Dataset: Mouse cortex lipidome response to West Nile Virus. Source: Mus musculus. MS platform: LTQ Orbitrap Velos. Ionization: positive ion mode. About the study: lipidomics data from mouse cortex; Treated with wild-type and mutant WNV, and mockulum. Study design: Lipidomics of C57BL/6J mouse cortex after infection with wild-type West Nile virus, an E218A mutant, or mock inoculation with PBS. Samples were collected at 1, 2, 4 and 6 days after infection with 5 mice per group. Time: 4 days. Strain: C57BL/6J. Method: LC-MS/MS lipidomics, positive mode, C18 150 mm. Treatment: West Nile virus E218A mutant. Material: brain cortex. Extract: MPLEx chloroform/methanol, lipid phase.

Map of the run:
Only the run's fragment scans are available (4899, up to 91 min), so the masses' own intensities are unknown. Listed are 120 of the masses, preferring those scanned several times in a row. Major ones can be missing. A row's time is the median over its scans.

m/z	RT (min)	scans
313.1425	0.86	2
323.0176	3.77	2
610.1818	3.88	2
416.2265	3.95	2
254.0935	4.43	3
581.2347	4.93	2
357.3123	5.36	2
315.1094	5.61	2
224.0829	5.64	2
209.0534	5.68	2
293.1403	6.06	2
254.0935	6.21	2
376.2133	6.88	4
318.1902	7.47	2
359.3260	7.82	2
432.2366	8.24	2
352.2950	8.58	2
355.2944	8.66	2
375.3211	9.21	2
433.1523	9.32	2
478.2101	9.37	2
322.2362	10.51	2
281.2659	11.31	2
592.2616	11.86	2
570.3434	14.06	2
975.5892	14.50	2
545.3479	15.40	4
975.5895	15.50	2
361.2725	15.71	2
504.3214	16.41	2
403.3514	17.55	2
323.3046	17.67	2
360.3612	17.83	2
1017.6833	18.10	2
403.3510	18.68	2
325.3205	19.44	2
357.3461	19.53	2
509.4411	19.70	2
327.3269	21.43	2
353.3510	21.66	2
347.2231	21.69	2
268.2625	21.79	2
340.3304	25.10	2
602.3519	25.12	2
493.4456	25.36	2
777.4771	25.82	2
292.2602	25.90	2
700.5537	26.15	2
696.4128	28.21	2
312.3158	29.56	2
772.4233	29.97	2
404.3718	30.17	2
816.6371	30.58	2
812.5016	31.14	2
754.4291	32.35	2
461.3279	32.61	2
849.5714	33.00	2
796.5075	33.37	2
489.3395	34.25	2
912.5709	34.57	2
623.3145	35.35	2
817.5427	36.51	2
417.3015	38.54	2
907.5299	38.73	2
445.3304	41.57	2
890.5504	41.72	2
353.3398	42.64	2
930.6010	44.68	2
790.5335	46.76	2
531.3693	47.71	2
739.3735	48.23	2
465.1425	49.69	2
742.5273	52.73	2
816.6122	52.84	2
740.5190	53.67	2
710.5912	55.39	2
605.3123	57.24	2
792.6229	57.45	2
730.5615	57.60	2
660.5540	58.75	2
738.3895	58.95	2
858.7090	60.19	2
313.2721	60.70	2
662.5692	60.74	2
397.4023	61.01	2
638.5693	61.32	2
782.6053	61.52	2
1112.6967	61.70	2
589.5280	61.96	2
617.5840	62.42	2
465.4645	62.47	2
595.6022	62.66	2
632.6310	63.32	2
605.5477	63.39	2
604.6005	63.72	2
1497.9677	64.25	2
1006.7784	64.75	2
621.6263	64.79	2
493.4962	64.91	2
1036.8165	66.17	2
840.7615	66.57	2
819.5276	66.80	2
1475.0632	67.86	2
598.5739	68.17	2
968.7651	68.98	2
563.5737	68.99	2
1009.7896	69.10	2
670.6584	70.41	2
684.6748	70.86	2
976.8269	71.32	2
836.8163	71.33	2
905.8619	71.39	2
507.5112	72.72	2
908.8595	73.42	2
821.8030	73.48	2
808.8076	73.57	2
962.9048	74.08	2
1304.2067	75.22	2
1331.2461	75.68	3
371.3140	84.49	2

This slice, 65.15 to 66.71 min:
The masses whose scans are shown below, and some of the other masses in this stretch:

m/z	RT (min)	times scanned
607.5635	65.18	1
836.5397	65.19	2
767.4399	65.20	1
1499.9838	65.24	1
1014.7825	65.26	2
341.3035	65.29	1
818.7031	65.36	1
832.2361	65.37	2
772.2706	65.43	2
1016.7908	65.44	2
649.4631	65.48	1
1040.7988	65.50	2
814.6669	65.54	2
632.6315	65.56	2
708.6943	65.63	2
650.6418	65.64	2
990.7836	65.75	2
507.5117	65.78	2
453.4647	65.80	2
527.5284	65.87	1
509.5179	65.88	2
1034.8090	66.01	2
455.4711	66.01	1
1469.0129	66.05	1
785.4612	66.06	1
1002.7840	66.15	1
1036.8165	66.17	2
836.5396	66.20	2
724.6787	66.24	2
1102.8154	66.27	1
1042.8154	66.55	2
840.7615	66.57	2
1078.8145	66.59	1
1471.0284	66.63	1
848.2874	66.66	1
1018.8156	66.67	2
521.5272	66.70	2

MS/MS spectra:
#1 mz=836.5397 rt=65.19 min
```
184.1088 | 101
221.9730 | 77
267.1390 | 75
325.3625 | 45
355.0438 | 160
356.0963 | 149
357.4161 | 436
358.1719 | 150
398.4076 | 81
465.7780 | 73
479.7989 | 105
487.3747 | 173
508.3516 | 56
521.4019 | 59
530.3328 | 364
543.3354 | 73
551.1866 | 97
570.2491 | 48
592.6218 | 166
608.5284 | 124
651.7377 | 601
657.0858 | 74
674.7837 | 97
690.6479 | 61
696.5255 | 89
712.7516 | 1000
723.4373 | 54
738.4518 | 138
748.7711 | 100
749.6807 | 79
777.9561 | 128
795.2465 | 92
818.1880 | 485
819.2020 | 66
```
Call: The ion is C46H79NO10P+. This scan alone may not settle the call.

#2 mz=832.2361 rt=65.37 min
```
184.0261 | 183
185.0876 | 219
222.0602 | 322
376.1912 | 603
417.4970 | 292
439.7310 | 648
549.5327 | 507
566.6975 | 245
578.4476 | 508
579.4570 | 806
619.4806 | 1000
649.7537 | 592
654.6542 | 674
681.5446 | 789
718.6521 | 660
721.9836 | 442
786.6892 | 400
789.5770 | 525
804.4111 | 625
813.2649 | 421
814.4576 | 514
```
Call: Reads as siloxane background ion. This scan alone may not settle the call. (p = 0.93)

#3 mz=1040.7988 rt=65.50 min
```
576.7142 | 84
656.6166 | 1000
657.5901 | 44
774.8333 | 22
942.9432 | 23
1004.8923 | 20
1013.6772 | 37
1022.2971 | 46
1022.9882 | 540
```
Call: Ion formula probably C63H111NO8P+. This ion alone may not settle the call. (p = 0.53).
Peak formulas, by exact mass: 656.6166: C40H82NO5+

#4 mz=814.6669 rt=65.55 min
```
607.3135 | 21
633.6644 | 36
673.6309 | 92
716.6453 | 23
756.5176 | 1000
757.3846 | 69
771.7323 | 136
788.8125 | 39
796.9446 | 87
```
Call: Ion formula probably C54H88NO4+. This scan alone may not settle the call. Some main peaks are unassigned, so the spectrum may be mixed.

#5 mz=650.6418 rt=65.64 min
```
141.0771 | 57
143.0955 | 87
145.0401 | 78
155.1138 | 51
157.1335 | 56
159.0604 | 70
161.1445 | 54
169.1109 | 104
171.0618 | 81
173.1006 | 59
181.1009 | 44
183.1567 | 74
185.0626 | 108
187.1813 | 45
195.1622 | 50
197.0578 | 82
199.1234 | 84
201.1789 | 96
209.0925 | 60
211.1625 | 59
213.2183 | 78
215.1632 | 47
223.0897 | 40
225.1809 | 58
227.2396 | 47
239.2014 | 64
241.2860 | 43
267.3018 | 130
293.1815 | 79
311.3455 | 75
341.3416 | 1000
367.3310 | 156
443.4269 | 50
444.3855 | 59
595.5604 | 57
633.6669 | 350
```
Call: Ion formula probably C42H84NO3+. (p = 0.55).
Peak formulas, by exact mass: 341.3416: C22H45O2+; 215.1632: C12H23O3+

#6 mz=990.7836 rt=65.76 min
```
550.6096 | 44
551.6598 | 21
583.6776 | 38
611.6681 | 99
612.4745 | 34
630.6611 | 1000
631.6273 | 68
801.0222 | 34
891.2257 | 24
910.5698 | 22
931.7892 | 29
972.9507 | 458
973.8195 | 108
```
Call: Ion formula probably C59H109NO8P+. This scan alone may not settle the call.

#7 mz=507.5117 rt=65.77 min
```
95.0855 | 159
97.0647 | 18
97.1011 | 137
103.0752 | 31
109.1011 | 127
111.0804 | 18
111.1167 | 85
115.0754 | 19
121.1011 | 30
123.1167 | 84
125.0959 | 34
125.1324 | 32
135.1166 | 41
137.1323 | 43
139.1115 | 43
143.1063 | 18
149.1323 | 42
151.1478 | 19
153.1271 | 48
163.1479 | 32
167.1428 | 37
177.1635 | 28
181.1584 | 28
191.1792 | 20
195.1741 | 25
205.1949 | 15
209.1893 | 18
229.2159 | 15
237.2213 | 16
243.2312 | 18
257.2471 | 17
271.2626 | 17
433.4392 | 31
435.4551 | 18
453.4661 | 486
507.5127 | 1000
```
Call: Ion formula probably C34H67O2+. (p = 0.52).
Peak formulas, by exact mass: 507.5127: precursor; 453.4661: C30H61O2+ loss of C4H6; 433.4392: C30H57O+ loss of C4H10O; 195.1741: C13H23O+; 191.1792: C14H23+; 181.1584: C12H21O+; 177.1635: C13H21+; 167.1428: C11H19O+; 163.1479: C12H19+; 153.1271: C10H17O+; 151.1478: C11H19+; 149.1323: C11H17+; 139.1115: C9H15O+; 137.1323: C10H17+; 135.1166: C10H15+; 125.1324: C9H17+; 125.0959: C8H13O+; 123.1167: C9H15+; 121.1011: C9H13+; 111.1167: C8H15+; 109.1011: C8H13+; 103.0752: C5H11O2+; 97.1011: C7H13+; 95.0855: C7H11+

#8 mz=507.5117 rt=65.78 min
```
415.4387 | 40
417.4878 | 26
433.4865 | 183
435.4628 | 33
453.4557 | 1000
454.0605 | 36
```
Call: Ion formula probably C34H67O2+. This scan alone may not settle the call. Some main peaks are unassigned, so the spectrum may be mixed.

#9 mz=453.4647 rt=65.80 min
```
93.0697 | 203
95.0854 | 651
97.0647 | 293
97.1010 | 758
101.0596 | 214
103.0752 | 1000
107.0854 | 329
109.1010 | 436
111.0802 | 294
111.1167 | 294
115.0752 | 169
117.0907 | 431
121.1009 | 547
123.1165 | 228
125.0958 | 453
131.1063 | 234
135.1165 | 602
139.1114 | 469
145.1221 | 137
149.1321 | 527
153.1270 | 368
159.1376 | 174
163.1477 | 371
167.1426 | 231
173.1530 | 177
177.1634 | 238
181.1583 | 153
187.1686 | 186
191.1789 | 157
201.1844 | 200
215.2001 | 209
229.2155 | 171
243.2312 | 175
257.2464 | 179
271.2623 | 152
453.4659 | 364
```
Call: Tentatively methyl nonacosanoate, CCCCCCCCCCCCCCCCCCCCCCCCCCCCC(=O)OC or a related isomer (C30H60O2, [M+H]+). (p = 0.51). Likely class: Fatty Acyls.
Peak formulas, by exact mass: 453.4659: precursor; 271.2623: C17H35O2+; 257.2464: C16H33O2+; 243.2312: C15H31O2+; 229.2155: C14H29O2+; 215.2001: C13H27O2+; 201.1844: C12H25O2+; 191.1789: C14H23+; 187.1686: C11H23O2+; 181.1583: C12H21O+; 177.1634: C13H21+; 173.1530: C10H21O2+; 167.1426: C11H19O+; 163.1477: C12H19+; 159.1376: C9H19O2+; 153.1270: C10H17O+; 149.1321: C11H17+; 145.1221: C8H17O2+; 139.1114: C9H15O+; 135.1165: C10H15+; 131.1063: C7H15O2+; 125.0958: C8H13O+; 123.1165: C9H15+; 121.1009: C9H13+; 117.0907: C6H13O2+; 115.0752: C6H11O2+; 111.1167: C8H15+; 111.0802: C7H11O+; 109.1010: C8H13+; 107.0854: C8H11+; 103.0752: C5H11O2+; 101.0596: C5H9O2+; 97.1010: C7H13+; 97.0647: C6H9O+; 95.0854: C7H11+; 93.0697: C7H9+
Possible structures for C30H60O2 [M+H]+ (probability): 37% methyl nonacosanoate, CCCCCCCCCCCCCCCCCCCCCCCCCCCCC(=O)OC; 6% ethyl octacosanoate, CCCCCCCCCCCCCCCCCCCCCCCCCCCC(=O)OCC; 4% Octyl docosanoate, CCCCCCCCCCCCCCCCCCCCCC(=O)OCCCCCCCC; 53% none of these

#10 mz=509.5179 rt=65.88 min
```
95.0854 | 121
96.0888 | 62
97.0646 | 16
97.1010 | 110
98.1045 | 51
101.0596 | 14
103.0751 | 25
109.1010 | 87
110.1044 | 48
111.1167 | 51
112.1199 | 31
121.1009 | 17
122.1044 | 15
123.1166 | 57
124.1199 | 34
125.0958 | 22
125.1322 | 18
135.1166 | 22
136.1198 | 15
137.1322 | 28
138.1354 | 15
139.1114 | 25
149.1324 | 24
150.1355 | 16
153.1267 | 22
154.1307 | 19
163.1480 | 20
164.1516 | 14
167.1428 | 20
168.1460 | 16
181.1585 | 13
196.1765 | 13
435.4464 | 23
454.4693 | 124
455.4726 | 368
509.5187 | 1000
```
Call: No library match. No formula scored well. Fragments with one fitting formula: 167.1428 C11H19O+, 163.1480 C12H19+, 149.1324 C11H17+, 139.1114 C9H15O+, 137.1322 C10H17+, 135.1166 C10H15+, 125.0958 C8H13O+, 123.1166 C9H15+, 111.1167 C8H15+, 109.1010 C8H13+, 103.0751 C5H11O2+, 97.1010 C7H13+, 95.0854 C7H11+.

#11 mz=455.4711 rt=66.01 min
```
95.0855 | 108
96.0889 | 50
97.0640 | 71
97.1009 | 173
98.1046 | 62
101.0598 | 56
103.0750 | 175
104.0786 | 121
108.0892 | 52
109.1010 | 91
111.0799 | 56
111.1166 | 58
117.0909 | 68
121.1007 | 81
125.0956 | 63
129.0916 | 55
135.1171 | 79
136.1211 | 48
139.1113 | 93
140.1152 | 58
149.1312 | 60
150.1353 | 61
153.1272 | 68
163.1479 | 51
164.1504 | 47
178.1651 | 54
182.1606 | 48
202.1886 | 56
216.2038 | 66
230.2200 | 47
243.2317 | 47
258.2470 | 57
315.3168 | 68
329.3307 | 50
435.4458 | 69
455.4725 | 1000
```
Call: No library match. No formula scored well. Fragments with one fitting formula: 163.1479 C12H19+, 153.1272 C10H17O+, 139.1113 C9H15O+, 135.1171 C10H15+, 125.0956 C8H13O+, 121.1007 C9H13+, 117.0909 C6H13O2+, 111.1166 C8H15+, 109.1010 C8H13+, 103.0750 C5H11O2+, 101.0598 C5H9O2+, 97.1009 C7H13+, 95.0855 C7H11+.

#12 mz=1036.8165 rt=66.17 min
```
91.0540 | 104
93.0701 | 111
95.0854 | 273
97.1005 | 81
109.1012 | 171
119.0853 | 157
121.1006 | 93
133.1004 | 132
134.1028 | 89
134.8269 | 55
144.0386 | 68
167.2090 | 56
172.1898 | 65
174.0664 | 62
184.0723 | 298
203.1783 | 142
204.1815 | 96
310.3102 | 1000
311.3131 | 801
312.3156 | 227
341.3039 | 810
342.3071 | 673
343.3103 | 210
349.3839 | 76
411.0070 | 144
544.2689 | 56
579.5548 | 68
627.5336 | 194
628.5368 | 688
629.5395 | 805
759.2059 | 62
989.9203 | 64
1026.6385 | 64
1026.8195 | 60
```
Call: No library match. No formula scored well. Fragments with one fitting formula: 133.1004 C10H13+, 121.1006 C9H13+, 119.0853 C9H11+, 109.1012 C8H13+, 97.1005 C7H13+, 95.0854 C7H11+, 93.0701 C7H9+, 91.0540 C7H7+.

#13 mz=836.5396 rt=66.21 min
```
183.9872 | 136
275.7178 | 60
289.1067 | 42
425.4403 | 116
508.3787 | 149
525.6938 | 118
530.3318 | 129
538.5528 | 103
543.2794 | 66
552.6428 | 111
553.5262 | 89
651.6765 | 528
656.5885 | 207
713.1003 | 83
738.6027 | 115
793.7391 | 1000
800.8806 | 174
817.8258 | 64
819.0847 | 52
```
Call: The ion is C46H79NO10P+. This scan alone may not settle the call.

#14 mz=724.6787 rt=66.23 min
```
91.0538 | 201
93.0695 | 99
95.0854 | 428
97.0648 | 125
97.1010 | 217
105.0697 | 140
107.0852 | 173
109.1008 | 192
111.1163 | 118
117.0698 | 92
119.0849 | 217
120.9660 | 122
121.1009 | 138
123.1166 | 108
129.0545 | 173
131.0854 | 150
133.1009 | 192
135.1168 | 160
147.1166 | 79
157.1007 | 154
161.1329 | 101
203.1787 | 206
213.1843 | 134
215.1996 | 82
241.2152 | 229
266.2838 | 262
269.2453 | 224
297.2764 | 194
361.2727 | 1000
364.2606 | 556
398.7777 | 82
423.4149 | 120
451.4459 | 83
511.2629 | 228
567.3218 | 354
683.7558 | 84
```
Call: Ion formula probably C45H90NO5+. (p = 0.53).
Peak formulas, by exact mass: 361.2727: C23H37O3+; 266.2838: C18H36N+; 241.2152: C15H29O2+; 215.1996: C13H27O2+; 213.1843: C13H25O2+; 203.1787: C15H23+; 161.1329: C12H17+; 157.1007: C12H13+; 147.1166: C11H15+; 135.1168: C10H15+; 133.1009: C10H13+; 131.0854: C10H11+; 129.0545: C6H9O3+; 123.1166: C9H15+; 121.1009: C9H13+; 119.0849: C9H11+; 117.0698: C9H9+; 111.1163: C8H15+; 109.1008: C8H13+; 107.0852: C8H11+; 105.0697: C8H9+; 97.1010: C7H13+; 97.0648: C6H9O+; 95.0854: C7H11+; 93.0695: C7H9+; 91.0538: C7H7+

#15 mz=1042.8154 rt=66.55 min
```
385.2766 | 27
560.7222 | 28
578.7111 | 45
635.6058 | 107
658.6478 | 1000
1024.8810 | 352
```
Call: Ion formula probably C63H113NO8P+. (p = 0.55).
Peak formulas, by exact mass: 658.6478: C44H84NO2+

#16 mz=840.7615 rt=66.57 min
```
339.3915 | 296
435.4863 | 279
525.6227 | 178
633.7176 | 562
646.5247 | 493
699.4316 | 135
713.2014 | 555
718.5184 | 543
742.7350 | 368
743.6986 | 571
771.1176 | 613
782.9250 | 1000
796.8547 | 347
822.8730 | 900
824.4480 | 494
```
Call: Ion formula probably C51H102NO7+. This scan alone may not settle the call.

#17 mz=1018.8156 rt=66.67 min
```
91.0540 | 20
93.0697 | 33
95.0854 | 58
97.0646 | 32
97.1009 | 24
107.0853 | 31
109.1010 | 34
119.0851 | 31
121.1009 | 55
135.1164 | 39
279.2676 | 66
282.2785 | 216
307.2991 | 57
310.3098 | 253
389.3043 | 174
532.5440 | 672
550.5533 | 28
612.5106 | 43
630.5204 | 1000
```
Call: Ion formula probably C61H113NO8P+. (p = 0.65).
Peak formulas, by exact mass: 630.5204: C36H73NO5P+; 612.5106: C36H71NO4P+; 389.3043: C25H41O3+; 310.3098: C20H40NO+; 307.2991: C21H39O+; 282.2785: C18H36NO+; 279.2676: C19H35O+; 121.1009: C9H13+; 95.0854: C7H11+

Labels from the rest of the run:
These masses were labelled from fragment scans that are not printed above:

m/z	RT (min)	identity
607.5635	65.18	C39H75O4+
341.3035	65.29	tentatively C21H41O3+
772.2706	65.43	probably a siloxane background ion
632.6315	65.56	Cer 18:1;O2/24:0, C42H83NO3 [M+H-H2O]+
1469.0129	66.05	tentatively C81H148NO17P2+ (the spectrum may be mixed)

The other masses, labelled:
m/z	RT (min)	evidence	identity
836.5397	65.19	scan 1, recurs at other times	probably C46H79NO10P+ (perhaps background, or a peak's tail)
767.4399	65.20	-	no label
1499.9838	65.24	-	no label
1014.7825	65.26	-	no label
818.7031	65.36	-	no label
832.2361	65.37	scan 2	probably a siloxane background ion
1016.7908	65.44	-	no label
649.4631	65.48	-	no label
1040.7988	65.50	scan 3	tentatively C63H111NO8P+
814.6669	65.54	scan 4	tentatively C54H88NO4+ (the spectrum may be mixed)
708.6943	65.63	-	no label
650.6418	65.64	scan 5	tentatively C42H84NO3+
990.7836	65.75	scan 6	tentatively C59H109NO8P+
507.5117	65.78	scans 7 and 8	tentatively C34H67O2+
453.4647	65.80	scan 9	tentatively methyl nonacosanoate or an isomer, C30H60O2 [M+H]+
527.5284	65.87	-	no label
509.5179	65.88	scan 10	no label
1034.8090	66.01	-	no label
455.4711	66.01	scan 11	no label
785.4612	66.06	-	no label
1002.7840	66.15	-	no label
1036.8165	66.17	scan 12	no label
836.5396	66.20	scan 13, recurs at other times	probably C46H79NO10P+ (perhaps background, or a peak's tail)
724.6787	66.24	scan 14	tentatively C45H90NO5+
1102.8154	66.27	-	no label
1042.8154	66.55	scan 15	tentatively C63H113NO8P+
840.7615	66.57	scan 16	tentatively C51H102NO7+
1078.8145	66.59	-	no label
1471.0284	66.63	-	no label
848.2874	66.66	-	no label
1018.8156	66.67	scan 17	tentatively C61H113NO8P+
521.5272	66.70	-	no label